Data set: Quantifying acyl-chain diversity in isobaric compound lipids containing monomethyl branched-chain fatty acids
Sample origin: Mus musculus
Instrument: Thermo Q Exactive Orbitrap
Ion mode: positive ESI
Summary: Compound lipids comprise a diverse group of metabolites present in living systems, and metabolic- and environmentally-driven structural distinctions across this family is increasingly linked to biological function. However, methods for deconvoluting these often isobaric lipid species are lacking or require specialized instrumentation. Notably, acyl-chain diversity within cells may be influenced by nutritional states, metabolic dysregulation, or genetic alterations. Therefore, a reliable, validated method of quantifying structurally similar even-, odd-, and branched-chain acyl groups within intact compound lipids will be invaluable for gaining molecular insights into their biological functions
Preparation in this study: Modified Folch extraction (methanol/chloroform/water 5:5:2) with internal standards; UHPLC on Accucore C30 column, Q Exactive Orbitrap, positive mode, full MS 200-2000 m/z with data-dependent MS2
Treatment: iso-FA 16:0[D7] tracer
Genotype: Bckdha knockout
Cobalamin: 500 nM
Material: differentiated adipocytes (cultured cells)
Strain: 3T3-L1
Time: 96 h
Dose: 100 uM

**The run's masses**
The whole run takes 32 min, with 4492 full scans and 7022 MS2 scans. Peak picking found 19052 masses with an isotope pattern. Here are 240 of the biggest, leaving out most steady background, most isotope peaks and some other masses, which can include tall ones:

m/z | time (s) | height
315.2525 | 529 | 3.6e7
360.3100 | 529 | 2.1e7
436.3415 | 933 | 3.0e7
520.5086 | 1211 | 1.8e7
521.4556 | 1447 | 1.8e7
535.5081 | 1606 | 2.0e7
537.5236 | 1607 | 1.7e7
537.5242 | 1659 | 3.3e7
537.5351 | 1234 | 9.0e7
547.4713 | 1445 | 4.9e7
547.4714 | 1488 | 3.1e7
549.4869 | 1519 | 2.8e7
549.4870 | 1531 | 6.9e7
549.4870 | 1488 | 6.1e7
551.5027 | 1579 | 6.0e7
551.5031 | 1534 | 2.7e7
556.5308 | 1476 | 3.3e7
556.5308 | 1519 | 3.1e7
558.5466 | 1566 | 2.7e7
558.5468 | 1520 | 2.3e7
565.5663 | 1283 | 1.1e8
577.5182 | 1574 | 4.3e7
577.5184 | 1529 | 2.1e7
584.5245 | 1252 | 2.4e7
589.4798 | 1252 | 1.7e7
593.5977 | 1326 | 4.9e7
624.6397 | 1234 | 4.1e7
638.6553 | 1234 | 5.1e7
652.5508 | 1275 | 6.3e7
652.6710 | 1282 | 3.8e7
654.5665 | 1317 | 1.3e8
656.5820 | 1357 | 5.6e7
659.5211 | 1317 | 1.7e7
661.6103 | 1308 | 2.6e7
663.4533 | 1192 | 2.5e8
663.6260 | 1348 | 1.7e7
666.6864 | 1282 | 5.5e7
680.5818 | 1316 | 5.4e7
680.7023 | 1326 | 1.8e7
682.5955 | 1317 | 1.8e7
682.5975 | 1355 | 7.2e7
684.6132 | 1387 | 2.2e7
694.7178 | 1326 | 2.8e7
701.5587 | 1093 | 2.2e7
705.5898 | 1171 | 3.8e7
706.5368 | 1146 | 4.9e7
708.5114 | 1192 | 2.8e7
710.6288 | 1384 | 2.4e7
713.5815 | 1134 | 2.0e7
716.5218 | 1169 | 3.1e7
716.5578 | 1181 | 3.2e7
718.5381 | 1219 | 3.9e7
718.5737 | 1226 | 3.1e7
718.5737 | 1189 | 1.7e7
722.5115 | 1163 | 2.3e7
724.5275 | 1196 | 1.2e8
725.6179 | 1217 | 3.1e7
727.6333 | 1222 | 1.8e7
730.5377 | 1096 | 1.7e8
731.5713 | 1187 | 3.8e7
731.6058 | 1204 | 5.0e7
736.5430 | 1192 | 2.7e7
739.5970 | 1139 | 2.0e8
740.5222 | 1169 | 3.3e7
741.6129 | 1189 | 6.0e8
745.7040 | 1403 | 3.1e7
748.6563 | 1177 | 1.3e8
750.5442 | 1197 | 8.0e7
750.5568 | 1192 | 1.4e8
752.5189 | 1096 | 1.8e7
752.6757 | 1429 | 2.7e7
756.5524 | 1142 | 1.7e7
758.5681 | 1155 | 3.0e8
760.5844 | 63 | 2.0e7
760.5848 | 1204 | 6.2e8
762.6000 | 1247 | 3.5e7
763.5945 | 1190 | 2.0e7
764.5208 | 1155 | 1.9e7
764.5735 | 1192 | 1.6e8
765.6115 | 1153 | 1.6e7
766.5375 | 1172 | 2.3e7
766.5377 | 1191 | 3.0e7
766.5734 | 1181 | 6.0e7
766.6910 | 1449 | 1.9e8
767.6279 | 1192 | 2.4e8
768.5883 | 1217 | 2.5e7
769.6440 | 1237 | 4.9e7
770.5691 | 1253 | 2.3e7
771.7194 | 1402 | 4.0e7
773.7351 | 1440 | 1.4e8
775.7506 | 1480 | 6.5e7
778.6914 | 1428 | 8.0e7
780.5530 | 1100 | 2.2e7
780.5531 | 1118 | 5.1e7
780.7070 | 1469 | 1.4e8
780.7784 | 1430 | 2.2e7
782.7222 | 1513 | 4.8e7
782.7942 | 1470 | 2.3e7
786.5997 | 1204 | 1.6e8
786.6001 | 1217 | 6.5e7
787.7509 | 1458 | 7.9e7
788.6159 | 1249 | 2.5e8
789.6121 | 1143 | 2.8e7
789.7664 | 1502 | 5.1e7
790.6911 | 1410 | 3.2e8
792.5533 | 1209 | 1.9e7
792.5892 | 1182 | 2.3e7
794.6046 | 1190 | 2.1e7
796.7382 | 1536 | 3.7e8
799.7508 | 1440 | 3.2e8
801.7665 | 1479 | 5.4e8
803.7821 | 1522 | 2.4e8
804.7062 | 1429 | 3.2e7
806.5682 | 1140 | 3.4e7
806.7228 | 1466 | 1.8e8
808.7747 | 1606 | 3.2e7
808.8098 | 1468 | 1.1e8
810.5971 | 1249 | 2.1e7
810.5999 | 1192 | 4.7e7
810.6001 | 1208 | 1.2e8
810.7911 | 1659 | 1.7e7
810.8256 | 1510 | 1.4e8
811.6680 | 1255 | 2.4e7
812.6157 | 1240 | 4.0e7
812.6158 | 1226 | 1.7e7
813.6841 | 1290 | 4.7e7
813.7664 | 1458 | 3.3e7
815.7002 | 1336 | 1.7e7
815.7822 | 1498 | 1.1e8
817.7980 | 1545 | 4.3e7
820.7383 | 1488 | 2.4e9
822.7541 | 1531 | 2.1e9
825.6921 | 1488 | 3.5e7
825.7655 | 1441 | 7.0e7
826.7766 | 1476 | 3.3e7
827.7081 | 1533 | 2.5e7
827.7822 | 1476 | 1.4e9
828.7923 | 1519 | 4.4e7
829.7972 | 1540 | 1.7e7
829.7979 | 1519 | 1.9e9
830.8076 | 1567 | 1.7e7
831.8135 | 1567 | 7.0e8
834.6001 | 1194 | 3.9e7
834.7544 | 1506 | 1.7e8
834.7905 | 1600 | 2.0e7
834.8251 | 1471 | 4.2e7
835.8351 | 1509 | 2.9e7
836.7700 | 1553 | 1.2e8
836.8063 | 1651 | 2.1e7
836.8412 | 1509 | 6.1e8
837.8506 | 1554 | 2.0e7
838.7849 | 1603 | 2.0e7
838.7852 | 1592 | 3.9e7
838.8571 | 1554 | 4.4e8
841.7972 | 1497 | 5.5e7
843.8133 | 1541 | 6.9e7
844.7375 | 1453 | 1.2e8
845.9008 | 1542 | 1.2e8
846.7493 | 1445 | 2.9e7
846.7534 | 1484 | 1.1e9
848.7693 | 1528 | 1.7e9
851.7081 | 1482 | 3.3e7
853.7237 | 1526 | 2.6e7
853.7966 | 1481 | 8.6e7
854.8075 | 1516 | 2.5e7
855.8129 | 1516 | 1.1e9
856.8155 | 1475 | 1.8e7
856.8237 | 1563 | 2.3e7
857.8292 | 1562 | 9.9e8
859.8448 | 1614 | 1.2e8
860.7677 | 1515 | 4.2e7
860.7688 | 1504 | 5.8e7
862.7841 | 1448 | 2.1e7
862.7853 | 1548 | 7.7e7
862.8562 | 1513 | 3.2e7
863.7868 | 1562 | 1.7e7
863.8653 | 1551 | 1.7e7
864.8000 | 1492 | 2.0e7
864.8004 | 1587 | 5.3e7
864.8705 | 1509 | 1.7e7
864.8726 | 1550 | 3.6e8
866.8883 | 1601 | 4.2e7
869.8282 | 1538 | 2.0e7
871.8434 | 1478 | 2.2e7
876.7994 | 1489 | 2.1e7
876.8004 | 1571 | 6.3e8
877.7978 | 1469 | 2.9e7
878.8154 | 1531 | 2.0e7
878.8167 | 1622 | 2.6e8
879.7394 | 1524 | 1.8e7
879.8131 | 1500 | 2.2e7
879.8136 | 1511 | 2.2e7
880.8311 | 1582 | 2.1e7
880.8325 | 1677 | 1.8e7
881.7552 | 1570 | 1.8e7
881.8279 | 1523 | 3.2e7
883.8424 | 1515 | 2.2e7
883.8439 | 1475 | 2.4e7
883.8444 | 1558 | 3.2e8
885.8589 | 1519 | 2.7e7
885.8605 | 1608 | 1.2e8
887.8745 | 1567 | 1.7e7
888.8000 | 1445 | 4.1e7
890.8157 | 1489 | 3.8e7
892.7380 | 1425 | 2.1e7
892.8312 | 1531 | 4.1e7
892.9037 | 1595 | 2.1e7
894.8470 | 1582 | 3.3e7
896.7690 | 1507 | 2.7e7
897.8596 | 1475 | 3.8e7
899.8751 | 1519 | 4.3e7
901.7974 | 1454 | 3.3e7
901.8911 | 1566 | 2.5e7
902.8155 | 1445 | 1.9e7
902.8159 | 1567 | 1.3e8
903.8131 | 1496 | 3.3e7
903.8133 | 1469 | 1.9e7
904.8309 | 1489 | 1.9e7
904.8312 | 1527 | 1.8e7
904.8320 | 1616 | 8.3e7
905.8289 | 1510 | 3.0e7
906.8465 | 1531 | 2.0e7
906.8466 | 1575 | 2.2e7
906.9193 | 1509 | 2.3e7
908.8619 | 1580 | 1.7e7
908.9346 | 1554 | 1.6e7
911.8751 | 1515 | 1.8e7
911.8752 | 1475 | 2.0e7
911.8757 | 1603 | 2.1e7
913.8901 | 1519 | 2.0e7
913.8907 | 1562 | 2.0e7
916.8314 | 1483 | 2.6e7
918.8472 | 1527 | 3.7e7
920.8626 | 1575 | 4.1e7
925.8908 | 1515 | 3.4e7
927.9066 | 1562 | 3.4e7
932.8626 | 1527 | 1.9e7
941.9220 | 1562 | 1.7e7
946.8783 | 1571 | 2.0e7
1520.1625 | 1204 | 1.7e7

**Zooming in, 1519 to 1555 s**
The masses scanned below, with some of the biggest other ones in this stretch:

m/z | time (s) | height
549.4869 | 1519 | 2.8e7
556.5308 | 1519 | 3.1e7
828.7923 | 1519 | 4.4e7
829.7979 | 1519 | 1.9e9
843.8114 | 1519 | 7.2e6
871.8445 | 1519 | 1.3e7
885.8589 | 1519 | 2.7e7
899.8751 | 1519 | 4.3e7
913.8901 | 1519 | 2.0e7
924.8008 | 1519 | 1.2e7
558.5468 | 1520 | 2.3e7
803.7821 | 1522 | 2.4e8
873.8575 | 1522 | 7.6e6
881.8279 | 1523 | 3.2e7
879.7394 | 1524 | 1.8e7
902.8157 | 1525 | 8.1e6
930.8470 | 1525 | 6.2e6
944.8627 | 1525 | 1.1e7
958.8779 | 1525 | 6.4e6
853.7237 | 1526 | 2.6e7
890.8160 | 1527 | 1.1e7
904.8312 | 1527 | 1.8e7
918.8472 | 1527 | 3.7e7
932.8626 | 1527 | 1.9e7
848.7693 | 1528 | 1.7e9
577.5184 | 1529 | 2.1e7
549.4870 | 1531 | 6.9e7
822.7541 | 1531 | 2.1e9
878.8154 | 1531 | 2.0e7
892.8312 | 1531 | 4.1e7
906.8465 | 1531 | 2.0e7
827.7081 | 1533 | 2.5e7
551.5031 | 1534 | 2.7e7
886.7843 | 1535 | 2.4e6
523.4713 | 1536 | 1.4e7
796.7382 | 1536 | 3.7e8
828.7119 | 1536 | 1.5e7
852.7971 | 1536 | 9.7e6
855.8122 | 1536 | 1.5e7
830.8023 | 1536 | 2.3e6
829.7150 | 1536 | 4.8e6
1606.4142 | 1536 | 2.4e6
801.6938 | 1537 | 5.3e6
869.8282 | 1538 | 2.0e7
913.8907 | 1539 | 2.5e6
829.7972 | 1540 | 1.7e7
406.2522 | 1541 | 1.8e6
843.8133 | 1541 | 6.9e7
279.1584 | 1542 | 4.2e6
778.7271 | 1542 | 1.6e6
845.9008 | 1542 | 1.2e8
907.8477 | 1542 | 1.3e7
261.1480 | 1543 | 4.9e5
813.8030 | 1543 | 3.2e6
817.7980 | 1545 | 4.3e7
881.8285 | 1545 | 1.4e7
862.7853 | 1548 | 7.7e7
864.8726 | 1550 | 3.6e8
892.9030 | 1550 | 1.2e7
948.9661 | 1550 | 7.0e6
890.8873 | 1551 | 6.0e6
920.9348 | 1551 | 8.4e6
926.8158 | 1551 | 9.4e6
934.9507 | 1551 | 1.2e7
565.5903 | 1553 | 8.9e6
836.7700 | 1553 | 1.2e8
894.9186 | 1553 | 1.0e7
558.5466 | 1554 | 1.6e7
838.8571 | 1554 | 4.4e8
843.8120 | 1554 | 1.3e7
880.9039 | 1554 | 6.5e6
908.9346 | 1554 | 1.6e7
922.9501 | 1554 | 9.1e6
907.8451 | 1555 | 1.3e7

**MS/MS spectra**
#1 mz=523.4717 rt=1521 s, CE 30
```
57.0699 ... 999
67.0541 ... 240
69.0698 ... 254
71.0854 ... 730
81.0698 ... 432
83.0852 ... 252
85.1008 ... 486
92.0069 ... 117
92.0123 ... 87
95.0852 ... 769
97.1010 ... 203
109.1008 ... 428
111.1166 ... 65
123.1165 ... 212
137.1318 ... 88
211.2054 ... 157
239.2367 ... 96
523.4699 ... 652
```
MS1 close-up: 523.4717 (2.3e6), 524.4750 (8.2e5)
Ion formula C33H63O4+; adduct and structure open. Estimated probability 1.00. Class: Glycerolipids.
Peak formulas, by exact mass:
523.4699 C33H63O4+ precursor
239.2367 C16H31O+
211.2054 C14H27O+
137.1318 C10H17+
123.1165 C9H15+
111.1166 C8H15+
109.1008 C8H13+
97.1010 C7H13+
95.0852 C7H11+
85.1008 C6H13+
83.0852 C6H11+
81.0698 C6H9+
71.0854 C5H11+
69.0698 C5H9+
67.0541 C5H7+
57.0699 C4H9+

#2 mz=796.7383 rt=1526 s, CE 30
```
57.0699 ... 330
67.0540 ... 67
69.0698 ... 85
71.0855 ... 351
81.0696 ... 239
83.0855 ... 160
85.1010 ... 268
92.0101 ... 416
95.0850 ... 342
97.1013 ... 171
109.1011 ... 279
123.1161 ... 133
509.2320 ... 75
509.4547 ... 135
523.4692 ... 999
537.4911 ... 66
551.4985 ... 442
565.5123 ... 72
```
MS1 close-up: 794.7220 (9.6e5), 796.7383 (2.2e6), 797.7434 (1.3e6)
[M+NH4]+ of TG 46:0, C49H94O6 (rule-based lipid annotation). Only the total of carbons and double bonds is known.
Peak formulas, by exact mass:
523.4692 C33H63O4+
509.4547 C32H61O4+
123.1161 C9H15+
109.1011 C8H13+
97.1013 C7H13+
95.0850 C7H11+
85.1010 C6H13+
83.0855 C6H11+
81.0696 C6H9+
71.0855 C5H11+
69.0698 C5H9+
67.0540 C5H7+
57.0699 C4H9+

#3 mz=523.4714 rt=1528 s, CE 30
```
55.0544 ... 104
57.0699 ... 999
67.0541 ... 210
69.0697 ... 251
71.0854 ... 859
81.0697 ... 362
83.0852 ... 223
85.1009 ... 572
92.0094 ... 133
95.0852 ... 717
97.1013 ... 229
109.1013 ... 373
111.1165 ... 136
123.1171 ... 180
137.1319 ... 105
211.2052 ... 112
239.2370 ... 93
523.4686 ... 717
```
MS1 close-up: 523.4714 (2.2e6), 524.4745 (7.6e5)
Comes out with scan 2, whose fragments include this mass, so it may be a piece broken off in the ion source. From this scan alone: Ion formula C33H63O4+; adduct and structure open. Estimated probability 1.00. Class: Glycerolipids.
Peak formulas, by exact mass:
523.4686 C33H63O4+ precursor
239.2370 C16H31O+
211.2052 C14H27O+
137.1319 C10H17+
123.1171 C9H15+
111.1165 C8H15+
109.1013 C8H13+
97.1013 C7H13+
95.0852 C7H11+
85.1009 C6H13+
83.0852 C6H11+
81.0697 C6H9+
71.0854 C5H11+
69.0697 C5H9+
67.0541 C5H7+
57.0699 C4H9+
55.0544 C4H7+

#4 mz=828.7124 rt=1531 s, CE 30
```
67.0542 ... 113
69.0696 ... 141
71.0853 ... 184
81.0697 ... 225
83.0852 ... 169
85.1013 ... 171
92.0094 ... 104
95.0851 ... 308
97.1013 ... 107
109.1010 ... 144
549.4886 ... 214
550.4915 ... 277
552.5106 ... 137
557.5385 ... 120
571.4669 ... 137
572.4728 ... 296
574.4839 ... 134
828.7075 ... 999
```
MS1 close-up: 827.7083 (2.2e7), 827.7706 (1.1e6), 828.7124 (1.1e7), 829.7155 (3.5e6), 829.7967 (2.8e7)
Tentative composition C51H96NaO6+.

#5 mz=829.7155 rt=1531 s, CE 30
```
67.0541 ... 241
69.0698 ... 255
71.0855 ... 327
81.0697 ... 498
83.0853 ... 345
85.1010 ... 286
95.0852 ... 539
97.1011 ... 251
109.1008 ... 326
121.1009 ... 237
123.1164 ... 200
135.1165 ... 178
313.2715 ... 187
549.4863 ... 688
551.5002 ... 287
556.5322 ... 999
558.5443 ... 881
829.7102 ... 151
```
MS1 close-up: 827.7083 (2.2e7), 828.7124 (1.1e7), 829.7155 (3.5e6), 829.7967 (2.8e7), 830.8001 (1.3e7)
Tentative composition C51H96NaO6+. Estimated probability 0.86. Class: Glycerolipids. The selected precursor is its M+2 isotope peak. The spectrum may be mixed.

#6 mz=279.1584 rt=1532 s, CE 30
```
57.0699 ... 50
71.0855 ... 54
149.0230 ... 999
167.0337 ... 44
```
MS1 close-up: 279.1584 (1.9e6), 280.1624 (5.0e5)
Tentatively MEHP, CCCCC(CC)COC(=O)c1ccccc1C(=O)O (C16H22O4, [M+H]+). Estimated probability 0.67. Class: Benzene and substituted derivatives.
Peak formulas, by exact mass:
167.0337 C8H7O4+
149.0230 C8H5O3+
71.0855 C5H11+
57.0699 C4H9+
Ranked candidates for C16H22O4 [M+H]+:
0.67 MEHP, CCCCC(CC)COC(=O)c1ccccc1C(=O)O
0.04 Octyl hydrogen phthalate, CCCCCCCCOC(=O)c1ccccc1C(=O)O
0.29 none of these

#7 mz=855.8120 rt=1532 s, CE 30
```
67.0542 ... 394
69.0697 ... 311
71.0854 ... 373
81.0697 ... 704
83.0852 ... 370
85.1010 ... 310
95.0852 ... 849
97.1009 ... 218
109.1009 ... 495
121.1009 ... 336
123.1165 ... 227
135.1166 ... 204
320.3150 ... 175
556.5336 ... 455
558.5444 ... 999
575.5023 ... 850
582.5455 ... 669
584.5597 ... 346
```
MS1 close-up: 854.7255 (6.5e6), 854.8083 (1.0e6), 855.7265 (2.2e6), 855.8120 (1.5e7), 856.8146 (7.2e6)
Small ions: 135.1166 C10H15+, 123.1165 C9H15+, 121.1009 C9H13+, 109.1009 C8H13+, 97.1009 C7H13+, 95.0852 C7H11+, 85.1010 C6H13+, 83.0852 C6H11+, 81.0697 C6H9+, 71.0854 C5H11+, 69.0697 C5H9+, 67.0542 C5H7+.

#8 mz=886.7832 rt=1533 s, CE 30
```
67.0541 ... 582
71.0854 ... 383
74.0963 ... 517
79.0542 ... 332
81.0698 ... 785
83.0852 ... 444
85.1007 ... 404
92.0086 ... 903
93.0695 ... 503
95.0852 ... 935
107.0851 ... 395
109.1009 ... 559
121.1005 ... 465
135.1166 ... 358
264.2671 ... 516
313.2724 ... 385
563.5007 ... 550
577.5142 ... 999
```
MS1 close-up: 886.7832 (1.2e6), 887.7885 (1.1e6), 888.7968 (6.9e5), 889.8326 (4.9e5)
Ion formula C56H104NO6+; adduct and structure open. Estimated probability 0.97. Class: Glycerolipids.
Peak formulas, by exact mass:
563.5007 C36H67O4+
313.2724 C19H37O3+
264.2671 C18H34N+
135.1166 C10H15+
121.1005 C9H13+
109.1009 C8H13+
107.0851 C8H11+
95.0852 C7H11+
93.0695 C7H9+
85.1007 C6H13+
83.0852 C6H11+
81.0698 C6H9+
79.0542 C6H7+
71.0854 C5H11+
67.0541 C5H7+

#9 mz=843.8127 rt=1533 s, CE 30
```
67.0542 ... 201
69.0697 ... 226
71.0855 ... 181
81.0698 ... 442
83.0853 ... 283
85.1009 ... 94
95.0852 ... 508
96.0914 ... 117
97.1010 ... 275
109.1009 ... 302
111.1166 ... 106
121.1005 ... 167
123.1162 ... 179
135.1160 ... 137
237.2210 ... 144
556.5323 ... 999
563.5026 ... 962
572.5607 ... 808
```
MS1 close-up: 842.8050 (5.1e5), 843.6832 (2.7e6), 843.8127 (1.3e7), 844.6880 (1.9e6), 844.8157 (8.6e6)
Small ions: 135.1160 C10H15+, 123.1162 C9H15+, 121.1005 C9H13+, 111.1166 C8H15+, 109.1009 C8H13+, 97.1010 C7H13+, 95.0852 C7H11+, 85.1009 C6H13+, 83.0853 C6H11+, 81.0698 C6H9+, 71.0855 C5H11+, 69.0697 C5H9+, 67.0542 C5H7+.

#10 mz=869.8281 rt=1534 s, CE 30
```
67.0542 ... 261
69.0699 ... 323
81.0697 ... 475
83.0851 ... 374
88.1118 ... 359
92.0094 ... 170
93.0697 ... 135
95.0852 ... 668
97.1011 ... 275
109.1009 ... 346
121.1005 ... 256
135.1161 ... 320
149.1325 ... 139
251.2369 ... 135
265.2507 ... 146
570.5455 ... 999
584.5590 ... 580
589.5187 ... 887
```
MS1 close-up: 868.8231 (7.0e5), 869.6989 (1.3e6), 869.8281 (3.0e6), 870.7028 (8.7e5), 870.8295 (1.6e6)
Small ions: 149.1325 C11H17+, 135.1161 C10H15+, 121.1005 C9H13+, 109.1009 C8H13+, 97.1011 C7H13+, 95.0852 C7H11+, 93.0697 C7H9+, 88.1118 C5H14N+, 83.0851 C6H11+, 81.0697 C6H9+, 69.0699 C5H9+, 67.0542 C5H7+.

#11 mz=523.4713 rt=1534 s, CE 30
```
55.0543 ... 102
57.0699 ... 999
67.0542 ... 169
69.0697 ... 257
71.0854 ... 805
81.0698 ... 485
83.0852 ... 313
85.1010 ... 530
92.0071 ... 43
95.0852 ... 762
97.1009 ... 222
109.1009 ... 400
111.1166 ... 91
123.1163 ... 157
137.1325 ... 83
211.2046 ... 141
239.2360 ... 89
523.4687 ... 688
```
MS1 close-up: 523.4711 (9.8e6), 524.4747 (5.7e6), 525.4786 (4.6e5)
Comes out with scan 2, which has this ion among its fragments, so it may be a piece broken off in the ion source. Without that clue: Ion formula C33H63O4+; adduct and structure open. Estimated probability 1.00. Class: Glycerolipids.
Peak formulas, by exact mass:
523.4687 C33H63O4+ precursor
239.2360 C16H31O+
211.2046 C14H27O+
137.1325 C10H17+
123.1163 C9H15+
111.1166 C8H15+
109.1009 C8H13+
97.1009 C7H13+
95.0852 C7H11+
85.1010 C6H13+
83.0852 C6H11+
81.0698 C6H9+
71.0854 C5H11+
69.0697 C5H9+
67.0542 C5H7+
57.0699 C4H9+
55.0543 C4H7+

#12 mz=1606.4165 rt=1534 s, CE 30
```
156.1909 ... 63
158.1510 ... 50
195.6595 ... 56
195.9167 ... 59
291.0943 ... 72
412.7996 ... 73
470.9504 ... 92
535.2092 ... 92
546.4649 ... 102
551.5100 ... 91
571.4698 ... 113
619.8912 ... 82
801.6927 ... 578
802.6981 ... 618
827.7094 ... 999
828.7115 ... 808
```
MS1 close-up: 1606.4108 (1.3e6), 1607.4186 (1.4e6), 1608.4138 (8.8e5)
Tentative composition C102H189O12+. Another ion of the same compound would help confirm this. Much of the strong signal is not assigned to this ion.

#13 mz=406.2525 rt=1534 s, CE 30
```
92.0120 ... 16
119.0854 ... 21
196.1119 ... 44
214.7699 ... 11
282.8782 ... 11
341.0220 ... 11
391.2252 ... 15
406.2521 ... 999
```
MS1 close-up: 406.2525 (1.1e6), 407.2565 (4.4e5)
Likely diAMS, CC(C)(c1ccccc1)c1ccc(Nc2ccc(C(C)(C)c3ccccc3)cc2)cc1 (C30H31N, [M+H]+). Estimated probability 0.81. Class: Benzene and substituted derivatives. A better scan would help confirm this.
Peak formulas, by exact mass:
406.2521 C30H32N+ precursor
196.1119 C14H14N+
119.0854 C9H11+ (*C(C)(C)c1ccccc1)
Ranked candidates for C30H31N [M+H]+:
0.81 diAMS, CC(C)(c1ccccc1)c1ccc(Nc2ccc(C(C)(C)c3ccccc3)cc2)cc1
0.19 none of these

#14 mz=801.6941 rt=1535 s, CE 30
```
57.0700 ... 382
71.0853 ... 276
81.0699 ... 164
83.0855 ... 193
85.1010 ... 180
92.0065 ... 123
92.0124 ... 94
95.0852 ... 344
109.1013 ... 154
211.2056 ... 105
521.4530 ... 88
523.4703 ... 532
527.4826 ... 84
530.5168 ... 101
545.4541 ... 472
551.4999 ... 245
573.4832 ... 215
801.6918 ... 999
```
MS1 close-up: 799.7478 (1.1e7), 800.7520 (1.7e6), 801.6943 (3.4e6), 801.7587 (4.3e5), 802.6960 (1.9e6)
Elutes with scan 2, and together they fit one molecule, C49H94O6, as [M+NH4]+ there and [M+Na]+ here. So this ion is probably C49H94NaO6+.
Peak formulas, by exact mass:
801.6918 C49H94NaO6+ precursor
573.4832 C35H66NaO4+
551.4999 C33H68NaO4+
545.4541 C33H62NaO4+
523.4703 C33H63O4+
521.4530 C31H62NaO4+
211.2056 C14H27O+
109.1013 C8H13+
95.0852 C7H11+
85.1010 C6H13+
83.0855 C6H11+
81.0699 C6H9+
71.0853 C5H11+
57.0700 C4H9+

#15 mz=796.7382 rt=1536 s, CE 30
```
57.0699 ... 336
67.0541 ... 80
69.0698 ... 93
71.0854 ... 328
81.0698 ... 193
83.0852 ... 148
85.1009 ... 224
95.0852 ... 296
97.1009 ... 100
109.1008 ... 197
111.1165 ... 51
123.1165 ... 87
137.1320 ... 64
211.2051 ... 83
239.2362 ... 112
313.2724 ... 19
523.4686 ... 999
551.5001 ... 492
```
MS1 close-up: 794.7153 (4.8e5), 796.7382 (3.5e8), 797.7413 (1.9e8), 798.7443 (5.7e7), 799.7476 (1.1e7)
Lipid: TG 46:0 (C49H94O6, [M+NH4]+). Only the total of carbons and double bonds is known.
Peak formulas, by exact mass:
551.5001 C35H67O4+
239.2362 C16H31O+
211.2051 C14H27O+
137.1320 C10H17+
123.1165 C9H15+
111.1165 C8H15+
109.1008 C8H13+
97.1009 C7H13+
95.0852 C7H11+
85.1009 C6H13+
83.0852 C6H11+
81.0698 C6H9+
71.0854 C5H11+
69.0698 C5H9+
67.0541 C5H7+
57.0699 C4H9+

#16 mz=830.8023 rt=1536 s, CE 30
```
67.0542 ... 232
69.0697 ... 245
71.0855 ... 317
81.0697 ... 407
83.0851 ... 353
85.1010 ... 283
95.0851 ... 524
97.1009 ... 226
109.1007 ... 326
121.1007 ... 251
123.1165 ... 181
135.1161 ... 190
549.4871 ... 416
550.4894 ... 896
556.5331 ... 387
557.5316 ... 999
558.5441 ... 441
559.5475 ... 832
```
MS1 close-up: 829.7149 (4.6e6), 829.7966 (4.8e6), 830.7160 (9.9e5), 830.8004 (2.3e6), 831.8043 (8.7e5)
Small ions: 135.1161 C10H15+, 123.1165 C9H15+, 121.1007 C9H13+, 109.1007 C8H13+, 97.1009 C7H13+, 95.0851 C7H11+, 85.1010 C6H13+, 83.0851 C6H11+, 81.0697 C6H9+, 71.0855 C5H11+, 69.0697 C5H9+, 67.0542 C5H7+.

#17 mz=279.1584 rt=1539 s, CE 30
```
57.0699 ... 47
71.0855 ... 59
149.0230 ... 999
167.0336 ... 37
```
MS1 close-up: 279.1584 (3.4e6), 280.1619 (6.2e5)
Tentatively MEHP, CCCCC(CC)COC(=O)c1ccccc1C(=O)O (C16H22O4, [M+H]+). Estimated probability 0.66. Class: Benzene and substituted derivatives.
Peak formulas, by exact mass:
149.0230 C8H5O3+
71.0855 C5H11+
57.0699 C4H9+
Ranked candidates for C16H22O4 [M+H]+:
0.66 MEHP, CCCCC(CC)COC(=O)c1ccccc1C(=O)O
0.04 Octyl hydrogen phthalate, CCCCCCCCOC(=O)c1ccccc1C(=O)O
0.30 none of these

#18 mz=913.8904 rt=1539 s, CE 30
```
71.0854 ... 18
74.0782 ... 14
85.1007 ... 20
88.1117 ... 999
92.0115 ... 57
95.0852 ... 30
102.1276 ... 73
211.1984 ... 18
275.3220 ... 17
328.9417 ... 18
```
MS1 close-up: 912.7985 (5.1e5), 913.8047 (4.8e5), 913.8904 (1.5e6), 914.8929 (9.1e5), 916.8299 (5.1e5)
Small ions: 102.1276 C6H16N+, 88.1117 C5H14N+.

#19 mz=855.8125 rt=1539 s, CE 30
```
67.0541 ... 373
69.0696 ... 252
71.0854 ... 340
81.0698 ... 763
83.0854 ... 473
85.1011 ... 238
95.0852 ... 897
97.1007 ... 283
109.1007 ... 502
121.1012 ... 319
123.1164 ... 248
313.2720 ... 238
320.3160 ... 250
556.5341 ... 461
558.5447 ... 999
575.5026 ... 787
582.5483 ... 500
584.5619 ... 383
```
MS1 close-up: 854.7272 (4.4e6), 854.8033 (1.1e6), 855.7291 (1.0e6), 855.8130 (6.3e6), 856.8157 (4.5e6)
Small ions: 123.1164 C9H15+, 121.1012 C9H13+, 109.1007 C8H13+, 97.1007 C7H13+, 95.0852 C7H11+, 85.1011 C6H13+, 83.0854 C6H11+, 81.0698 C6H9+, 71.0854 C5H11+, 69.0696 C5H9+, 67.0541 C5H7+.

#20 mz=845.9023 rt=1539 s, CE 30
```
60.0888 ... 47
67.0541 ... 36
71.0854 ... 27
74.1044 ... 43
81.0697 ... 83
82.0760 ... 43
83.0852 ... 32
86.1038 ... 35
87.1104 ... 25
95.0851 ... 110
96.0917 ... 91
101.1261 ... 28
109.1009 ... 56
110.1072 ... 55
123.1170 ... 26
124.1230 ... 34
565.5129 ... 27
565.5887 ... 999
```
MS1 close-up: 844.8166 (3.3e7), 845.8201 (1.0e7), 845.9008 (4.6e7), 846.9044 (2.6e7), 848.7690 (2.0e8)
Small ions: 109.1009 C8H13+, 95.0851 C7H11+, 81.0697 C6H9+.

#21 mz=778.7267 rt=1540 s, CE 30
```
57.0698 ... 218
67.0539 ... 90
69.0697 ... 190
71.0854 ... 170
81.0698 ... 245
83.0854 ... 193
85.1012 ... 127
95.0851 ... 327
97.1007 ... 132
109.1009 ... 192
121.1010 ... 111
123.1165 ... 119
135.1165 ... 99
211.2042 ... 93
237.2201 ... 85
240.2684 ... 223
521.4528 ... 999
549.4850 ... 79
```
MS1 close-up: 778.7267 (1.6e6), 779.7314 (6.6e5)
Tentative composition C49H96NO5+. Estimated probability 0.83. Class: Glycerolipids.
Peak formulas, by exact mass:
549.4850 C35H65O4+
240.2684 C16H34N+
237.2201 C16H29O+
211.2042 C14H27O+
135.1165 C10H15+
123.1165 C9H15+
121.1010 C9H13+
109.1009 C8H13+
97.1007 C7H13+
95.0851 C7H11+
85.1012 C6H13+
83.0854 C6H11+
81.0698 C6H9+
71.0854 C5H11+
69.0697 C5H9+
67.0539 C5H7+
57.0698 C4H9+

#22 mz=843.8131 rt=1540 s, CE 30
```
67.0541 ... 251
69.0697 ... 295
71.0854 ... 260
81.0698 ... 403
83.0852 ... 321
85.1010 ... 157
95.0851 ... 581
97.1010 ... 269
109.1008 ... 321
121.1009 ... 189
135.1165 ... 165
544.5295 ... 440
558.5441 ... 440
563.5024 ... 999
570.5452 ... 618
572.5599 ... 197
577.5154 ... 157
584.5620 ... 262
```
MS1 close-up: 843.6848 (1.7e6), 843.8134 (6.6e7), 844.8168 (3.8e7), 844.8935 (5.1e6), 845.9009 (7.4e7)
Small ions: 135.1165 C10H15+, 121.1009 C9H13+, 109.1008 C8H13+, 97.1010 C7H13+, 95.0851 C7H11+, 85.1010 C6H13+, 83.0852 C6H11+, 81.0698 C6H9+, 71.0854 C5H11+, 69.0697 C5H9+, 67.0541 C5H7+.

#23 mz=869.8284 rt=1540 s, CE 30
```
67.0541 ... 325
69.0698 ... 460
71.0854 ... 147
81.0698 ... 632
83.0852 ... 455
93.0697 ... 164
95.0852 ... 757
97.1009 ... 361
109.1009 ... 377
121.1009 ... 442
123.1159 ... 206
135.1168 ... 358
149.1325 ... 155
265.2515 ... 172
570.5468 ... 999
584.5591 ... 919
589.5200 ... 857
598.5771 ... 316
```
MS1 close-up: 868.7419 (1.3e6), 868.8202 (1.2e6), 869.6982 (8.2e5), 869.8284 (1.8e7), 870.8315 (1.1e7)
Small ions: 149.1325 C11H17+, 135.1168 C10H15+, 121.1009 C9H13+, 109.1009 C8H13+, 97.1009 C7H13+, 95.0852 C7H11+, 93.0697 C7H9+, 83.0852 C6H11+, 81.0698 C6H9+, 71.0854 C5H11+, 69.0698 C5H9+, 67.0541 C5H7+.

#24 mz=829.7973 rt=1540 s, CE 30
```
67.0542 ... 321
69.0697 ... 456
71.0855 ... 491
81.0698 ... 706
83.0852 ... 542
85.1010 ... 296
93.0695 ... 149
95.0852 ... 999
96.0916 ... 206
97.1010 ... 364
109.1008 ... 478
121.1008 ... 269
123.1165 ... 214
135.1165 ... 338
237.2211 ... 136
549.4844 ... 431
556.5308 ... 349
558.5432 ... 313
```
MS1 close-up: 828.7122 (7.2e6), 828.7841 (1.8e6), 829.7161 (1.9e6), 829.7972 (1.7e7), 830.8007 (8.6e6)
Small ions: 135.1165 C10H15+, 123.1165 C9H15+, 121.1008 C9H13+, 109.1008 C8H13+, 97.1010 C7H13+, 95.0852 C7H11+, 93.0695 C7H9+, 85.1010 C6H13+, 83.0852 C6H11+, 81.0698 C6H9+, 71.0855 C5H11+, 69.0697 C5H9+, 67.0542 C5H7+.

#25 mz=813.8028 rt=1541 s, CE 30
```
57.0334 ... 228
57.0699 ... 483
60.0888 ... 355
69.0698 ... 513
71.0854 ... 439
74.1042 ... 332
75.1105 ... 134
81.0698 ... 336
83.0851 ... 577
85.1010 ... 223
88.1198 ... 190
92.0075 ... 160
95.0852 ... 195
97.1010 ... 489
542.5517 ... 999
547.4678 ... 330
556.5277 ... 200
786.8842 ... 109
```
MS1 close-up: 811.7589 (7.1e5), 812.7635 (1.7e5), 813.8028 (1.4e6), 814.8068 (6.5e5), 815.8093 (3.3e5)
Small ions: 97.1010 C7H13+, 95.0852 C7H11+, 85.1010 C6H13+, 83.0851 C6H11+, 81.0698 C6H9+, 71.0854 C5H11+, 69.0698 C5H9+, 57.0699 C4H9+, 57.0334 C3H5O+.

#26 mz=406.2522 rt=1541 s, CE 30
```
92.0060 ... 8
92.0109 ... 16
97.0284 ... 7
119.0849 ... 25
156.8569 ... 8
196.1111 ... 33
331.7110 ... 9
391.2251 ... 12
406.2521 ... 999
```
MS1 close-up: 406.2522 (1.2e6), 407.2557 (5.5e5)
Tentatively diAMS, CC(C)(c1ccccc1)c1ccc(Nc2ccc(C(C)(C)c3ccccc3)cc2)cc1 (C30H31N, [M+H]+).

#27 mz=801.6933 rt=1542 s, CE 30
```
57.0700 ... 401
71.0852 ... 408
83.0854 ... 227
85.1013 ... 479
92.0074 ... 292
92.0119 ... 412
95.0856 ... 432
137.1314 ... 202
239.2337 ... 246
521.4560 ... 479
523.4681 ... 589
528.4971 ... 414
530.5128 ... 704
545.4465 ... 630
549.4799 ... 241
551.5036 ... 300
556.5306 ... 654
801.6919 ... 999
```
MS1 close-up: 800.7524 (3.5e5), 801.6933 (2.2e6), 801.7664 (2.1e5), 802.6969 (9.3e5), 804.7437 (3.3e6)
This mass peaks at the same time as that of scan 2, and the two masses fit one molecule, C49H94O6, as [M+NH4]+ there and [M+Na]+ here. The ion is then C49H94NaO6+.

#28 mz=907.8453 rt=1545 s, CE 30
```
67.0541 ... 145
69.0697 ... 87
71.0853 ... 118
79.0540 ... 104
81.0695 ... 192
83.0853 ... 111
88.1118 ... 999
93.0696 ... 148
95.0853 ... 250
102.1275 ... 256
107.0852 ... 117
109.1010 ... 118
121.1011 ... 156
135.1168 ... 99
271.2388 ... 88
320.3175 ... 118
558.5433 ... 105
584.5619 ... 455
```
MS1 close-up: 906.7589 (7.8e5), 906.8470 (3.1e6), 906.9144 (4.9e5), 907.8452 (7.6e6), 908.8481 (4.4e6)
Small ions: 135.1168 C10H15+, 121.1011 C9H13+, 109.1010 C8H13+, 107.0852 C8H11+, 102.1275 C6H16N+, 95.0853 C7H11+, 93.0696 C7H9+, 88.1118 C5H14N+, 83.0853 C6H11+, 81.0695 C6H9+, 79.0540 C6H7+, 71.0853 C5H11+, 69.0697 C5H9+, 67.0541 C5H7+.

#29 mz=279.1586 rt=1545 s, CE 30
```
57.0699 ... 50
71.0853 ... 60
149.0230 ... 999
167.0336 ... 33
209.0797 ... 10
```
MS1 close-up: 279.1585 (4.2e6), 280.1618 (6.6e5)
Tentatively MEHP, CCCCC(CC)COC(=O)c1ccccc1C(=O)O (C16H22O4, [M+H]+). Estimated probability 0.66. Class: Benzene and substituted derivatives.
Peak formulas, by exact mass:
149.0230 C8H5O3+
71.0853 C5H11+
57.0699 C4H9+
Ranked candidates for C16H22O4 [M+H]+:
0.66 MEHP, CCCCC(CC)COC(=O)c1ccccc1C(=O)O
0.04 Octyl hydrogen phthalate, CCCCCCCCOC(=O)c1ccccc1C(=O)O
0.30 none of these

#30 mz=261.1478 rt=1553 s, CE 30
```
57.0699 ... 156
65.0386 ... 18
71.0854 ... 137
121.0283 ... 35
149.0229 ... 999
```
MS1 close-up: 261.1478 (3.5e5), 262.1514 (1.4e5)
Small ions: 71.0854 C5H11+, 57.0699 C4H9+.

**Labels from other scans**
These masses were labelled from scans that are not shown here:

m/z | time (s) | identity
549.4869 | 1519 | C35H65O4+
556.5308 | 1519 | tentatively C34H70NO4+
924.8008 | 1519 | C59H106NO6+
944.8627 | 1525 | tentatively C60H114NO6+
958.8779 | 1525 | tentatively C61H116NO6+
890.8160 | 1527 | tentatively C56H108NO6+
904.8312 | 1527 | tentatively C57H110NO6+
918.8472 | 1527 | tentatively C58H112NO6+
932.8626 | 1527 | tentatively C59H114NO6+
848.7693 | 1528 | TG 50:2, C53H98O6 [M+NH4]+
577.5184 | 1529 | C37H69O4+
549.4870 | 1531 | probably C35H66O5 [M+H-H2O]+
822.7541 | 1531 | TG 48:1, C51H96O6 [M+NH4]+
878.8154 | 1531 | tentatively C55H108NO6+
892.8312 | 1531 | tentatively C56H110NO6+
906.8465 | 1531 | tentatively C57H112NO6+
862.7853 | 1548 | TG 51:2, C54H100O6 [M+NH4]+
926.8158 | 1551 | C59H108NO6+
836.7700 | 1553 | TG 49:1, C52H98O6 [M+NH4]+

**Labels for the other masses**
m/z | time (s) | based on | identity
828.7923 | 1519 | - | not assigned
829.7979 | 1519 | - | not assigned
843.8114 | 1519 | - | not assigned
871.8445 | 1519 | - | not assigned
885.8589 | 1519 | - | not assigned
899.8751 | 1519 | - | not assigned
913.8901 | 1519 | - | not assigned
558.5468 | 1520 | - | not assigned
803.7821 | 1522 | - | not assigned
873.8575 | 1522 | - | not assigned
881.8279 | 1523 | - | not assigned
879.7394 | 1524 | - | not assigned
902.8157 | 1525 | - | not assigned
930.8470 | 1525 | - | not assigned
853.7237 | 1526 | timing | probably [M+Na]+ of the molecule that gives 848.7693 (TG 50:2)
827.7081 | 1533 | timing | probably [M+Na]+ of the molecule that gives 822.7541 (TG 48:1)
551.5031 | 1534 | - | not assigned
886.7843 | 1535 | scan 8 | C56H104NO6+
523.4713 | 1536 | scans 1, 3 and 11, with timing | C33H63O4+, probably an in-source fragment of the molecule that gives 796.7382 (TG 46:0)
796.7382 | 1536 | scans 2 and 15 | TG 46:0, C49H94O6 [M+NH4]+
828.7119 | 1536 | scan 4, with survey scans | probably an isotope peak of 827.7081
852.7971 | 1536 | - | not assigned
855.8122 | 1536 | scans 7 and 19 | not assigned
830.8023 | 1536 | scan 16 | not assigned
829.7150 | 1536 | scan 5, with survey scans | probably an isotope peak of 827.7081
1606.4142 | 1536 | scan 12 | tentatively C102H189O12+ (the spectrum may be mixed)
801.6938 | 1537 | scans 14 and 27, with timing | probably [M+Na]+ of the molecule that gives 796.7382 (TG 46:0)
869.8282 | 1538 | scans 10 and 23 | not assigned
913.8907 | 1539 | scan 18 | not assigned
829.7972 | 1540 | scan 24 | not assigned
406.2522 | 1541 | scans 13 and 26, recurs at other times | likely diAMS, C30H31N [M+H]+, usually a lab contaminant (perhaps background, or a peak's tail)
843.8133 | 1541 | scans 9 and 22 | not assigned
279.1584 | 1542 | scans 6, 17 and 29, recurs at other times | tentatively MEHP, C16H22O4 [M+H]+, usually a lab contaminant (perhaps background, or a peak's tail)
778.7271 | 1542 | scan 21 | tentatively C49H96NO5+
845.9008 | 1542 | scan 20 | not assigned
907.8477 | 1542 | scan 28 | not assigned
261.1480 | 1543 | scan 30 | not assigned
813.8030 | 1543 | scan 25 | not assigned
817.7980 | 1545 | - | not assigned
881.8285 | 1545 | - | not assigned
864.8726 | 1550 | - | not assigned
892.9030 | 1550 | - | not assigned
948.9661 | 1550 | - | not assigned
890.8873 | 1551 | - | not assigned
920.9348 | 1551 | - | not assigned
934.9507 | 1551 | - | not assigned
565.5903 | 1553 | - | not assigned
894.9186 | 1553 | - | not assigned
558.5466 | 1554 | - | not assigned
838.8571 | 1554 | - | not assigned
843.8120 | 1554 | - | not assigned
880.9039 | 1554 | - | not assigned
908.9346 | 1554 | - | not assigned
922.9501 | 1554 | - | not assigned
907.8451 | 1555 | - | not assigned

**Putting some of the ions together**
- At 1528 s, 2 masses probably come from one molecule, TG 50:2 (C53H98O6): 848.7693 [M+NH4]+ and 853.7237 [M+Na]+.
- At 1531 s, 2 masses probably come from one molecule, TG 48:1 (C51H96O6): 822.7541 [M+NH4]+ and 827.7081 [M+Na]+.
- At 1536 s, 3 masses probably come from one molecule, TG 46:0 (C49H94O6): 796.7382 [M+NH4]+, 801.6938 [M+Na]+ and 523.4713 fragment.